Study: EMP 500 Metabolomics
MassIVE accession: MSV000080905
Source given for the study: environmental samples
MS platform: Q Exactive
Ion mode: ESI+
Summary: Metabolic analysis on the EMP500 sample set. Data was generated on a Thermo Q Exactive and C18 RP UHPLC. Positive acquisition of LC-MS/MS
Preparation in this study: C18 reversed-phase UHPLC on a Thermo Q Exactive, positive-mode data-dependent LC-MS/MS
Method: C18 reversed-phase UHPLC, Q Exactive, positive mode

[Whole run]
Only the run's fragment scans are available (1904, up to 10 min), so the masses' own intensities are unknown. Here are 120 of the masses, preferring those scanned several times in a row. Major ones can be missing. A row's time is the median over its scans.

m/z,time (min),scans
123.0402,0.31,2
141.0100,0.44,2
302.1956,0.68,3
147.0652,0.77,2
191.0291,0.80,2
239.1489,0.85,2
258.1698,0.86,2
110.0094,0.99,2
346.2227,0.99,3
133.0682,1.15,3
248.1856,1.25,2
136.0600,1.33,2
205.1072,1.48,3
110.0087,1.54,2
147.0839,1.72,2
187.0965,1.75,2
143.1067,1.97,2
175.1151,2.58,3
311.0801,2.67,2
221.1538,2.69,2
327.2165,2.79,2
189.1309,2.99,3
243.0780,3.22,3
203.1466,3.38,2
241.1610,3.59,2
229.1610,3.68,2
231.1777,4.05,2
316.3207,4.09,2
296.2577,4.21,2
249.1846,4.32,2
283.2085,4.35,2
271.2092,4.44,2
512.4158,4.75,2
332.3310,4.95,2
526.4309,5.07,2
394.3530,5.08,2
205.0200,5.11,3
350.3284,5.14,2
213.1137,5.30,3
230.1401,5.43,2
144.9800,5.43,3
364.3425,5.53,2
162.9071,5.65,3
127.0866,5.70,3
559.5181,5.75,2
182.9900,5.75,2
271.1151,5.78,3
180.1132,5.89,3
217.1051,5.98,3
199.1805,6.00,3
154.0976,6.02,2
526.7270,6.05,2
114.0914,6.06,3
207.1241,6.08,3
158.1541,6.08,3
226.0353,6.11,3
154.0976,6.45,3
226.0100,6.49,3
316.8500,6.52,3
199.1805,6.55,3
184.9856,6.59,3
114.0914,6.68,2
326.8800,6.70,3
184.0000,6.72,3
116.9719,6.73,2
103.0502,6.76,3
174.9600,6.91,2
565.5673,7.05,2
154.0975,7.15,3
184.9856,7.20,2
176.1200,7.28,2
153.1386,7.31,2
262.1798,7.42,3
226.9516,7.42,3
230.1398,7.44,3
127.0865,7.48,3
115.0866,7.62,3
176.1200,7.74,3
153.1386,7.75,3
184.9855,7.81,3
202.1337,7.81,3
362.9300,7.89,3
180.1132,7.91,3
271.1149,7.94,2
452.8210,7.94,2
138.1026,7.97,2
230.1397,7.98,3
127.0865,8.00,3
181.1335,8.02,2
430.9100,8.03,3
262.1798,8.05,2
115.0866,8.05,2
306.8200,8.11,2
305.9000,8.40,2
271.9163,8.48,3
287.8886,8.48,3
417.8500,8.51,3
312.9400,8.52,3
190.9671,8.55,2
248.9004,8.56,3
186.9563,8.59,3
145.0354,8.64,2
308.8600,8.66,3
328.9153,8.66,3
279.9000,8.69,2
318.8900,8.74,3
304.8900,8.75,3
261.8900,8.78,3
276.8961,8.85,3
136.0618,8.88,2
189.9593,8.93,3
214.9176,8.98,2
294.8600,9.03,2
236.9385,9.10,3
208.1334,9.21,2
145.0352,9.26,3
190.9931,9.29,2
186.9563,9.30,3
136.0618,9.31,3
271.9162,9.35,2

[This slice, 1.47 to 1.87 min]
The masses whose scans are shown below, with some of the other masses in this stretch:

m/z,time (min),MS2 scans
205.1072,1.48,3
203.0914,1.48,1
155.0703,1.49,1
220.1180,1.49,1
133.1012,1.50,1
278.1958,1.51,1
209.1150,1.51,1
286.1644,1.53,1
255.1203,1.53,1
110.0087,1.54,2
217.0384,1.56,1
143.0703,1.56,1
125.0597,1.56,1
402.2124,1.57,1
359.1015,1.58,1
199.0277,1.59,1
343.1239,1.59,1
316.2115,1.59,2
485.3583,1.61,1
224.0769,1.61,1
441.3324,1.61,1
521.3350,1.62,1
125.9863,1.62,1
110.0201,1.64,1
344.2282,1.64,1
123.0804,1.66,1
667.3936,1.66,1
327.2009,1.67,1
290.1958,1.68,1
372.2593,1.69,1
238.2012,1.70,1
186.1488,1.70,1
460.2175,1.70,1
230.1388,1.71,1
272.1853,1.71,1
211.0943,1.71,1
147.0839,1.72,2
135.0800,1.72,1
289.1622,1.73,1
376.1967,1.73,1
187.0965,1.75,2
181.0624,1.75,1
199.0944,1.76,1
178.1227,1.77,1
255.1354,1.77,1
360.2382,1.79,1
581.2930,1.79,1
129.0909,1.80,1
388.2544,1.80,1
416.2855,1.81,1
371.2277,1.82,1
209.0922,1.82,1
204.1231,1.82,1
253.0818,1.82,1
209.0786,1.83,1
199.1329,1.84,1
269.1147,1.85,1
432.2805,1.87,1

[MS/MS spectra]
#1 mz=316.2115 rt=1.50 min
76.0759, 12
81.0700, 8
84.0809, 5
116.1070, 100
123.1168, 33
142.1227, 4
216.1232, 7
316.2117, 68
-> C16H30NO5+; most likely C16H29NO5 as [M+H]+. No structure assigned.
Annotated peaks: 316.2117 = C16H30NO5+ precursor; 216.1232 = C10H18NO4+; 142.1227 = C8H16NO+; 123.1168 = C9H15+; 116.1070 = C6H14NO+; 84.0809 = C5H10N+; 81.0700 = C6H9+; 76.0759 = C3H10NO+
Ranked candidates for C16H29NO5 [M+H]+: CCCON1C(C)(C)CC(OC(=O)CCC(=O)O)CC1(C)C, p=7%; COCCN1C(C)(C)CC(OC(=O)CCC(=O)O)CC1(C)C (in silico), p=6%; not listed, p=87%

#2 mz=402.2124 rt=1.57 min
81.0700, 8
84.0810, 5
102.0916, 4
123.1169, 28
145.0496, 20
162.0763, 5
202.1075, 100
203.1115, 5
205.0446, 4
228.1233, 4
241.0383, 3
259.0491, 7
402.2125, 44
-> C19H32NO8+; most likely C19H31NO8 as [M+H]+. No structure assigned. Class: Carboxylic acids and derivatives.
Annotated peaks: 402.2125 = C19H32NO8+ precursor; 202.1075 = C9H16NO4+; 162.0763 = C6H12NO4+; 145.0496 = C6H9O4+; 123.1169 = C9H15+; 102.0916 = C5H12NO+; 84.0810 = C5H10N+; 81.0700 = C6H9+
Ranked candidates for C19H31NO8 [M+H]+: CC1(C)CC(OC(=O)CCC(=O)O)CC(C)(C)N1CCOC(=O)CCC(=O)O (in silico), p=22%; not listed, p=78%

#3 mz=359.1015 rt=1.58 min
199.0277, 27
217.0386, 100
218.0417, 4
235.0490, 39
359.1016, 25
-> Candidate ion formulas, none certain: C13H19N4O6S+, score 0.28. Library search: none.

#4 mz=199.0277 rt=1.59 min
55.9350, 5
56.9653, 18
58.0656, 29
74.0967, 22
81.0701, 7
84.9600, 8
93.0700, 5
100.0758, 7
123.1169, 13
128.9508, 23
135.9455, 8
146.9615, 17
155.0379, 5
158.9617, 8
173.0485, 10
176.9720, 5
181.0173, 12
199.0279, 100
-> Losses from the precursor: H2O to 181.0173, CO2 to 155.0379. No confident formula. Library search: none.

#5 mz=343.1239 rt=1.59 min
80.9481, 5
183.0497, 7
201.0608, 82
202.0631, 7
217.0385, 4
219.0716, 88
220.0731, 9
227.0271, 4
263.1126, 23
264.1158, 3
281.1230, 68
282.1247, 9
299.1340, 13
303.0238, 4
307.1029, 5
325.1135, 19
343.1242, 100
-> Losses from the precursor: H2O to 325.1135, CO2 to 299.1340. No confident formula. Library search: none.

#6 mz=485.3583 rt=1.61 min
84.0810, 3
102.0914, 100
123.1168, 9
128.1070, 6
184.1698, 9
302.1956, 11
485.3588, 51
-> [M+H]+ of C26H48N2O6, probably CC1(C)CC(OC(=O)CCC(=O)OC2CC(C)(C)N(CCO)C(C)(C)C2)CC(C)(C)N1CCO. Class: Piperidines.
Annotated peaks: 485.3588 = C26H49N2O6+ precursor; 302.1956 = C15H28NO5+ from *OC(=O)CCC(=O)OC1CC(C)(C)N(CCO)C(C)(C)C1; 184.1698 = C11H22NO+ from *C1CC(C)(C)N(CCO)C(C)(C)C1; 128.1070 = C7H14NO+; 123.1168 = C9H15+; 102.0914 = C5H12NO+
Ranked candidates for C26H48N2O6 [M+H]+: CC1(C)CC(OC(=O)CCC(=O)OC2CC(C)(C)N(CCO)C(C)(C)C2)CC(C)(C)N1CCO, p=72%; CCON1C(C)(C)CC(OC(=O)CCC(=O)OC2CC(C)(C)N(OCC)C(C)(C)C2)CC1(C)C, p=4%; not listed, p=24%

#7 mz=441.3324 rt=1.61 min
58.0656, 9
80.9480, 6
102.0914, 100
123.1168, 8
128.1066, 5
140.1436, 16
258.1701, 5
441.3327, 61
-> C24H45N2O5+; most likely C24H44N2O5 as [M+H]+. No structure assigned.
Annotated peaks: 441.3327 = C24H45N2O5+ precursor; 258.1701 = C13H24NO4+; 140.1436 = C9H18N+; 128.1066 = C7H14NO+; 123.1168 = C9H15+; 102.0914 = C5H12NO+; 58.0656 = C3H8N+

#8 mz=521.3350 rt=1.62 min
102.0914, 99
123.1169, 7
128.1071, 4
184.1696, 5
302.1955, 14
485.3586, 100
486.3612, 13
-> Tentative composition C30H46N2NaO4+. Another ion of the same compound would help confirm this.
Annotated peaks: 302.1955 = C16H27N2NaO2+•; 184.1696 = C11H22NO+; 128.1071 = C7H14NO+; 123.1169 = C9H15+; 102.0914 = C5H12NO+

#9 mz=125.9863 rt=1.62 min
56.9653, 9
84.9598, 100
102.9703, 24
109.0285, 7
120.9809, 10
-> Reads as calcium adduct ion (CaC3H4NO2+).

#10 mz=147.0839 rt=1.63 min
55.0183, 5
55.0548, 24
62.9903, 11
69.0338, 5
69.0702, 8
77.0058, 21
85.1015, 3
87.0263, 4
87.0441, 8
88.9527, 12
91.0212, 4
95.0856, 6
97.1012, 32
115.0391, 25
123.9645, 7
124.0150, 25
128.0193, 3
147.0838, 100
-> C7H15OS+; most likely C7H14OS as [M+H]+. No structure assigned.
Annotated peaks: 147.0838 = C7H15OS+ precursor; 97.1012 = C7H13+; 95.0856 = C7H11+; 91.0212 = C3H7OS+; 87.0263 = C4H7S+; 85.1015 = C6H13+; 77.0058 = C2H5OS+; 69.0702 = C5H9+; 69.0338 = C4H5O+; 62.9903 = CH3OS+; 55.0548 = C4H7+; 55.0183 = C3H3O+

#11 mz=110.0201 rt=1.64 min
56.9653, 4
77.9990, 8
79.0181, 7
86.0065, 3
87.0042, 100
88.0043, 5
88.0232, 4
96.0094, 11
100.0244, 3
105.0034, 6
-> Reads as inorganic or metal-containing ion.

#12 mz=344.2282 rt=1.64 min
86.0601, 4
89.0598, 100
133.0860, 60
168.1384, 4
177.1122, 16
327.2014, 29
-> C14H30O8, seen as [M+NH4]+; assigned to heptaethylene glycol, OCCOCCOCCOCCOCCOCCOCCO. Class: Organooxygen compounds.
Annotated peaks: 327.2014 = C14H31O8+; 177.1122 = C8H17O4+ from *CCOCCOCCOCCO; 168.1384 = C10H18NO+; 133.0860 = C6H13O3+ from *CCOCCOCCO; 89.0598 = C4H9O2+ from *CCOCCO
Ranked candidates for C14H30O8 [M+NH4]+: heptaethylene glycol, OCCOCCOCCOCCOCCOCCOCCO, p=96%; not listed, p=4%

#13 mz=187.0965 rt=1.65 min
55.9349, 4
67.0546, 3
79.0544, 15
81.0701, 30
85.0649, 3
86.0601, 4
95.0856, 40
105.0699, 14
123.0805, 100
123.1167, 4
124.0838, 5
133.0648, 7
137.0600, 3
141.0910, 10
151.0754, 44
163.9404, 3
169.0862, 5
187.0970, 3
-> C9H15O4+; most likely C9H14O4 as [M+H]+. No structure assigned.
Annotated peaks: 187.0970 = C9H15O4+ precursor; 169.0862 = C9H13O3+; 151.0754 = C9H11O2+; 141.0910 = C8H13O2+; 133.0648 = C9H9O+; 123.0805 = C8H11O+; 105.0699 = C8H9+; 95.0856 = C7H11+; 81.0701 = C6H9+; 79.0544 = C6H7+

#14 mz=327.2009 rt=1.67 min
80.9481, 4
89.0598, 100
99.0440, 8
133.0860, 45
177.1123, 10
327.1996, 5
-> Elutes with scan 12, and the two masses fit one molecule, C14H30O8, as [M+NH4]+ there and [M+H]+ here. [M+H]+ of C14H30O8, probably heptaethylene glycol, OCCOCCOCCOCCOCCOCCOCCO. Class: Organooxygen compounds.
Annotated peaks: 327.1996 = C14H31O8+ precursor; 177.1123 = C8H17O4+ from *CCOCCOCCOCCO; 133.0860 = C6H13O3+ from *CCOCCOCCO; 99.0440 = C5H7O2+; 89.0598 = C4H9O2+ from *CCOCCO
Ranked candidates for C14H30O8 [M+H]+: heptaethylene glycol, OCCOCCOCCOCCOCCOCCOCCO, p=73%; not listed, p=27%

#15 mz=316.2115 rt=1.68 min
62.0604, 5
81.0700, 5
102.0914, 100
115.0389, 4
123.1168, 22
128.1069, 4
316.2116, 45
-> Ion formula C16H30NO5+; adduct and structure open. Class: Fatty Acyls.
Annotated peaks: 316.2116 = C16H30NO5+ precursor; 123.1168 = C9H15+; 102.0914 = C5H12NO+; 81.0700 = C6H9+; 62.0604 = C2H8NO+

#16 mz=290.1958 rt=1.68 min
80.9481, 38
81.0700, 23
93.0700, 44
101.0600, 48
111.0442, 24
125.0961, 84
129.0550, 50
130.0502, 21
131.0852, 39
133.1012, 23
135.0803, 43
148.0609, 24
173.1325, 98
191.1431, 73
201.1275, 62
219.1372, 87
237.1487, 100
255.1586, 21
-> Ion formula C14H28NO5+; adduct and structure open.
Annotated peaks: 255.1586 = C14H23O4+; 237.1487 = C14H21O3+; 219.1372 = C14H19O2+; 201.1275 = C14H17O+; 191.1431 = C13H19O+; 173.1325 = C13H17+; 135.0803 = C9H11O+; 133.1012 = C10H13+; 131.0852 = C10H11+; 129.0550 = C6H9O3+; 125.0961 = C8H13O+; 111.0442 = C6H7O2+; 101.0600 = C5H9O2+; 93.0700 = C7H9+; 81.0700 = C6H9+

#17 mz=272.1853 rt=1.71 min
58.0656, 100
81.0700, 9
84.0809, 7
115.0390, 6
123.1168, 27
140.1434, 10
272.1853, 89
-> Ion formula C14H26NO4+; adduct and structure open.
Annotated peaks: 272.1853 = C14H26NO4+ precursor; 140.1434 = C9H18N+; 123.1168 = C9H15+; 115.0390 = C5H7O3+; 84.0809 = C5H10N+; 81.0700 = C6H9+; 58.0656 = C3H8N+

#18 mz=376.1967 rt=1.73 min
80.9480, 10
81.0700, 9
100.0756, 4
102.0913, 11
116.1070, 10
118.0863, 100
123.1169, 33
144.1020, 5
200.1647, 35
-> C17H30NO8+; most likely C17H29NO8 as [M+H]+. No structure assigned.
Annotated peaks: 200.1647 = C11H22NO2+; 144.1020 = C7H14NO2+; 123.1169 = C9H15+; 118.0863 = C5H12NO2+; 116.1070 = C6H14NO+; 102.0913 = C5H12NO+; 100.0756 = C5H10NO+; 81.0700 = C6H9+

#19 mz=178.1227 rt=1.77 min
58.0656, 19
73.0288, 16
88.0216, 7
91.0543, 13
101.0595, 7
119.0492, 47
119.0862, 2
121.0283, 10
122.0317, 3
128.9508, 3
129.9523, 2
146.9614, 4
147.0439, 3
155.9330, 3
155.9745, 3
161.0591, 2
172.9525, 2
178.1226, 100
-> Ion formula C11H16NO+; adduct and structure open.
Annotated peaks: 178.1226 = C11H16NO+ precursor; 119.0862 = C9H11+; 119.0492 = C8H7O+; 91.0543 = C7H7+; 58.0656 = C3H8N+
Ranked candidates for C11H16NO [M]+: trimethyl(phenacyl)azanium, C[N+](C)(C)CC(=O)c1ccccc1, p=40%; (2-formylphenyl)methyl-trimethylazanium, C[N+](C)(C)Cc1ccccc1C=O, p=14%; (3-formylphenyl)methyl-trimethylazanium, C[N+](C)(C)Cc1cccc(C=O)c1, p=10%; (4-formylphenyl)methyl-trimethylazanium, C[N+](C)(C)Cc1ccc(C=O)cc1, p=3%; not listed, p=33%

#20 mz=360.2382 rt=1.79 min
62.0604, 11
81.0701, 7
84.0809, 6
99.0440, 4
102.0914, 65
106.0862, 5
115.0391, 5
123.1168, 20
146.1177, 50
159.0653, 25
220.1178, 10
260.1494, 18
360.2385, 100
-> C18H34NO6+; most likely C18H33NO6 as [M+H]+. No structure assigned.
Annotated peaks: 360.2385 = C18H34NO6+ precursor; 260.1494 = C12H22NO5+; 220.1178 = C9H18NO5+; 159.0653 = C7H11O4+; 146.1177 = C7H16NO2+; 123.1168 = C9H15+; 115.0391 = C5H7O3+; 106.0862 = C4H12NO2+; 102.0914 = C5H12NO+; 99.0440 = C5H7O2+; 84.0809 = C5H10N+; 81.0701 = C6H9+; 62.0604 = C2H8NO+
Ranked candidates for C18H33NO6 [M+H]+: COC(=O)CCC(=O)OC1CC(C)(C)N(OCC(C)(C)O)C(C)(C)C1, p=4%; CC(C)(O)CON1C(C)(C)CC(OC(=O)CCCC(=O)O)CC1(C)C, p=3%; CC1(C)CC(O)CC(C)(C)N1CCOCCOC(=O)CCCC(=O)O (in silico), p=3%; not listed, p=90%

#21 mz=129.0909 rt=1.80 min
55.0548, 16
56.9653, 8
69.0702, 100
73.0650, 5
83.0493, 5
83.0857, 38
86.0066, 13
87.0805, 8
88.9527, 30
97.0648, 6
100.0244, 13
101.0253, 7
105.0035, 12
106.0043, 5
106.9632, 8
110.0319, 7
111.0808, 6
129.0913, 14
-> C7H13O2+; most likely C7H12O2 as [M+H]+. No structure assigned.
Annotated peaks: 129.0913 = C7H13O2+ precursor; 111.0808 = C7H11O+; 97.0648 = C6H9O+; 87.0805 = C5H11O+; 83.0857 = C6H11+; 83.0493 = C5H7O+; 73.0650 = C4H9O+; 69.0702 = C5H9+; 55.0548 = C4H7+

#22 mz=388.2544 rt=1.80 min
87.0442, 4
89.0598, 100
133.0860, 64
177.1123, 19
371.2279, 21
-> C16H34O9, seen as [M+NH4]+; assigned to Octaethylene glycol, OCCOCCOCCOCCOCCOCCOCCOCCO. Class: Organooxygen compounds.
Annotated peaks: 371.2279 = C16H35O9+; 177.1123 = C8H17O4+ from *CCOCCOCCOCCO; 133.0860 = C6H13O3+ from *CCOCCOCCO; 89.0598 = C4H9O2+ from *CCOCCO; 87.0442 = C4H7O2+
Ranked candidates for C16H34O9 [M+NH4]+: Octaethylene glycol, OCCOCCOCCOCCOCCOCCOCCOCCO, p=91%; not listed, p=9%

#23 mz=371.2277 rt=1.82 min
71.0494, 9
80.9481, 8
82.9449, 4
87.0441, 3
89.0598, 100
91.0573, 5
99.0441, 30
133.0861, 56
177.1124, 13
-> Comes out with scan 22, and together they fit one molecule, C16H34O9, as [M+NH4]+ there and [M+H]+ here. [M+H]+ of C16H34O9, probably Octaethylene glycol, OCCOCCOCCOCCOCCOCCOCCOCCO. Class: Organooxygen compounds.
Annotated peaks: 177.1124 = C8H17O4+ from *CCOCCOCCOCCO; 133.0861 = C6H13O3+ from *CCOCCOCCO; 99.0441 = C5H7O2+; 89.0598 = C4H9O2+ from *CCOCCO; 71.0494 = C4H7O+
Ranked candidates for C16H34O9 [M+H]+: Octaethylene glycol, OCCOCCOCCOCCOCCOCCOCCOCCO, p=70%; not listed, p=30%

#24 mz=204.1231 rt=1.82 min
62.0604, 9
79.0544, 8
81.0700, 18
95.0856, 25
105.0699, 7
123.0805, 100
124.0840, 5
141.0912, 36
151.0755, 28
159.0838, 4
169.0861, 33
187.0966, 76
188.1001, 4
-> Appears at about the same time as scan 13, and the two masses fit one molecule, C9H14O4, as [M+H]+ there and [M+NH4]+ here. The ion is then C9H18NO4+.
Annotated peaks: 187.0966 = C9H15O4+; 169.0861 = C9H13O3+; 151.0755 = C9H11O2+; 141.0912 = C8H13O2+; 123.0805 = C8H11O+; 105.0699 = C8H9+; 95.0856 = C7H11+; 81.0700 = C6H9+; 79.0544 = C6H7+

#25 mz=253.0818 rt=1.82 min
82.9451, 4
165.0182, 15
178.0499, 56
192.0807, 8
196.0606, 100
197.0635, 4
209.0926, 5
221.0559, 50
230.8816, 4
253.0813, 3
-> C11H13N2O5+; most likely C11H12N2O5 as [M+H]+. No structure assigned. Class: Benzene and substituted derivatives.
Annotated peaks: 253.0813 = C11H13N2O5+ precursor; 221.0559 = C10H9N2O4+; 209.0926 = C10H13N2O3+; 196.0606 = C9H10NO4+; 178.0499 = C9H8NO3+; 165.0182 = C8H5O4+

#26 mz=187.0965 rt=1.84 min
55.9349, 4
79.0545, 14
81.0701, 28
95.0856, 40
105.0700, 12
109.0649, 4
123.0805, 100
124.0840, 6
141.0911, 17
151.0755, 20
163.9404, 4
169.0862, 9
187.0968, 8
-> Ion formula C9H15O4+; adduct and structure open.
Annotated peaks: 187.0968 = C9H15O4+ precursor; 169.0862 = C9H13O3+; 151.0755 = C9H11O2+; 141.0911 = C8H13O2+; 123.0805 = C8H11O+; 109.0649 = C7H9O+; 105.0700 = C8H9+; 95.0856 = C7H11+; 81.0701 = C6H9+; 79.0545 = C6H7+

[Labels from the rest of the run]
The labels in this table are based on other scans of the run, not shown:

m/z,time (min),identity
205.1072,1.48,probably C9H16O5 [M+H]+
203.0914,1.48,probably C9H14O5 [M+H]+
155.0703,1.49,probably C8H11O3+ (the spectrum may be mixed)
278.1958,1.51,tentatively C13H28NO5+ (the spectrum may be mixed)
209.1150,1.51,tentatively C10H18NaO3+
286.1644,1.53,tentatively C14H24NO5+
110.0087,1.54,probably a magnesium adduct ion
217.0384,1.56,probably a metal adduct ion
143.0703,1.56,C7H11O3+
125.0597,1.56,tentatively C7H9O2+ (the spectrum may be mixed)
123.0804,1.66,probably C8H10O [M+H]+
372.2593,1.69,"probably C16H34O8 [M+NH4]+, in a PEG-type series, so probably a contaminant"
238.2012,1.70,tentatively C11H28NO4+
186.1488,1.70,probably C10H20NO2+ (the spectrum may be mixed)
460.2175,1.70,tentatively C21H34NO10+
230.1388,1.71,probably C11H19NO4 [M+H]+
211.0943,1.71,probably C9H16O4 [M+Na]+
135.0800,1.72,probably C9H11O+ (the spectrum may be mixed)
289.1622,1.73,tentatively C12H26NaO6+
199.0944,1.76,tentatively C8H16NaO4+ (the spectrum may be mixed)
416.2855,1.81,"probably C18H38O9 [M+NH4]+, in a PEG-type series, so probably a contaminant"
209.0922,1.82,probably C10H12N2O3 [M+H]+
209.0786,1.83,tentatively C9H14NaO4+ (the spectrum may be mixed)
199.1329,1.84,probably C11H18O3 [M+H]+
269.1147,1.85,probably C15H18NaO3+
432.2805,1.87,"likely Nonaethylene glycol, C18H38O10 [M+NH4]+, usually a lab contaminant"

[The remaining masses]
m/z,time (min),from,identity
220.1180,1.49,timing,probably [M+NH4]+ of the molecule that gives 203.0914 (C9H14O5)
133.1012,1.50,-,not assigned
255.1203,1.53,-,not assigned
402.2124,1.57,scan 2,probably C19H31NO8 [M+H]+
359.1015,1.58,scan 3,not assigned
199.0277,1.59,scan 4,not assigned
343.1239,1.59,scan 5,not assigned
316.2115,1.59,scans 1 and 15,probably C16H29NO5 [M+H]+
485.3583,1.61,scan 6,"likely CC1(C)CC(OC(=O)CCC(=O)OC2CC(C)(C)N(CCO)C(C)(C)C2)CC(C)(C)N1CCO, C26H48N2O6 [M+H]+, usually a lab contaminant"
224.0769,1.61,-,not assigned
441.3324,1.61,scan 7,probably C24H44N2O5 [M+H]+
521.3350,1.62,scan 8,tentatively C30H46N2NaO4+
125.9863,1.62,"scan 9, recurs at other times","probably a calcium adduct ion (perhaps background, or a peak's tail)"
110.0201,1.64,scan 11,probably an inorganic or metal-containing ion
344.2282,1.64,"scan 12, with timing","probably [M+NH4]+ of the molecule that gives 327.2009 (likely heptaethylene glycol), usually a lab contaminant"
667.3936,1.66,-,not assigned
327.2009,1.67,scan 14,"likely heptaethylene glycol, C14H30O8 [M+H]+, usually a lab contaminant"
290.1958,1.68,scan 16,C14H28NO5+
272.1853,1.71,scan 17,C14H26NO4+
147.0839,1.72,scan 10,probably C7H14OS [M+H]+
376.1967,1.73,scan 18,probably C17H29NO8 [M+H]+
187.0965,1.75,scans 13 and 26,probably C9H14O4 [M+H]+
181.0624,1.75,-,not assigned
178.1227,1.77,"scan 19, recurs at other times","C11H16NO+ (perhaps background, or a peak's tail)"
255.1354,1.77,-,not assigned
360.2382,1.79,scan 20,probably C18H33NO6 [M+H]+
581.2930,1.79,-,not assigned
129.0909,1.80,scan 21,probably C7H12O2 [M+H]+
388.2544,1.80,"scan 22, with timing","probably [M+NH4]+ of the molecule that gives 371.2277 (likely Octaethylene glycol), usually a lab contaminant"
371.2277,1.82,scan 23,"likely Octaethylene glycol, C16H34O9 [M+H]+, usually a lab contaminant"
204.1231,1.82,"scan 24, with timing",probably [M+NH4]+ of the molecule that gives 187.0965 (C9H14O4)
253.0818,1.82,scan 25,probably C11H12N2O5 [M+H]+

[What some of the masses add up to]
- At 1.48 min, 2 masses probably come from one molecule, C9H14O5: 203.0914 [M+H]+ and 220.1180 [M+NH4]+.
- At 1.67 min, 2 masses probably come from one molecule, likely heptaethylene glycol (C14H30O8), usually a lab contaminant: 327.2009 [M+H]+ and 344.2282 [M+NH4]+.
- At 1.75 min, 2 masses probably come from one molecule, C9H14O4: 187.0965 [M+H]+ and 204.1231 [M+NH4]+.
- At 1.82 min, 2 masses probably come from one molecule, likely Octaethylene glycol (C16H34O9), usually a lab contaminant: 371.2277 [M+H]+ and 388.2544 [M+NH4]+.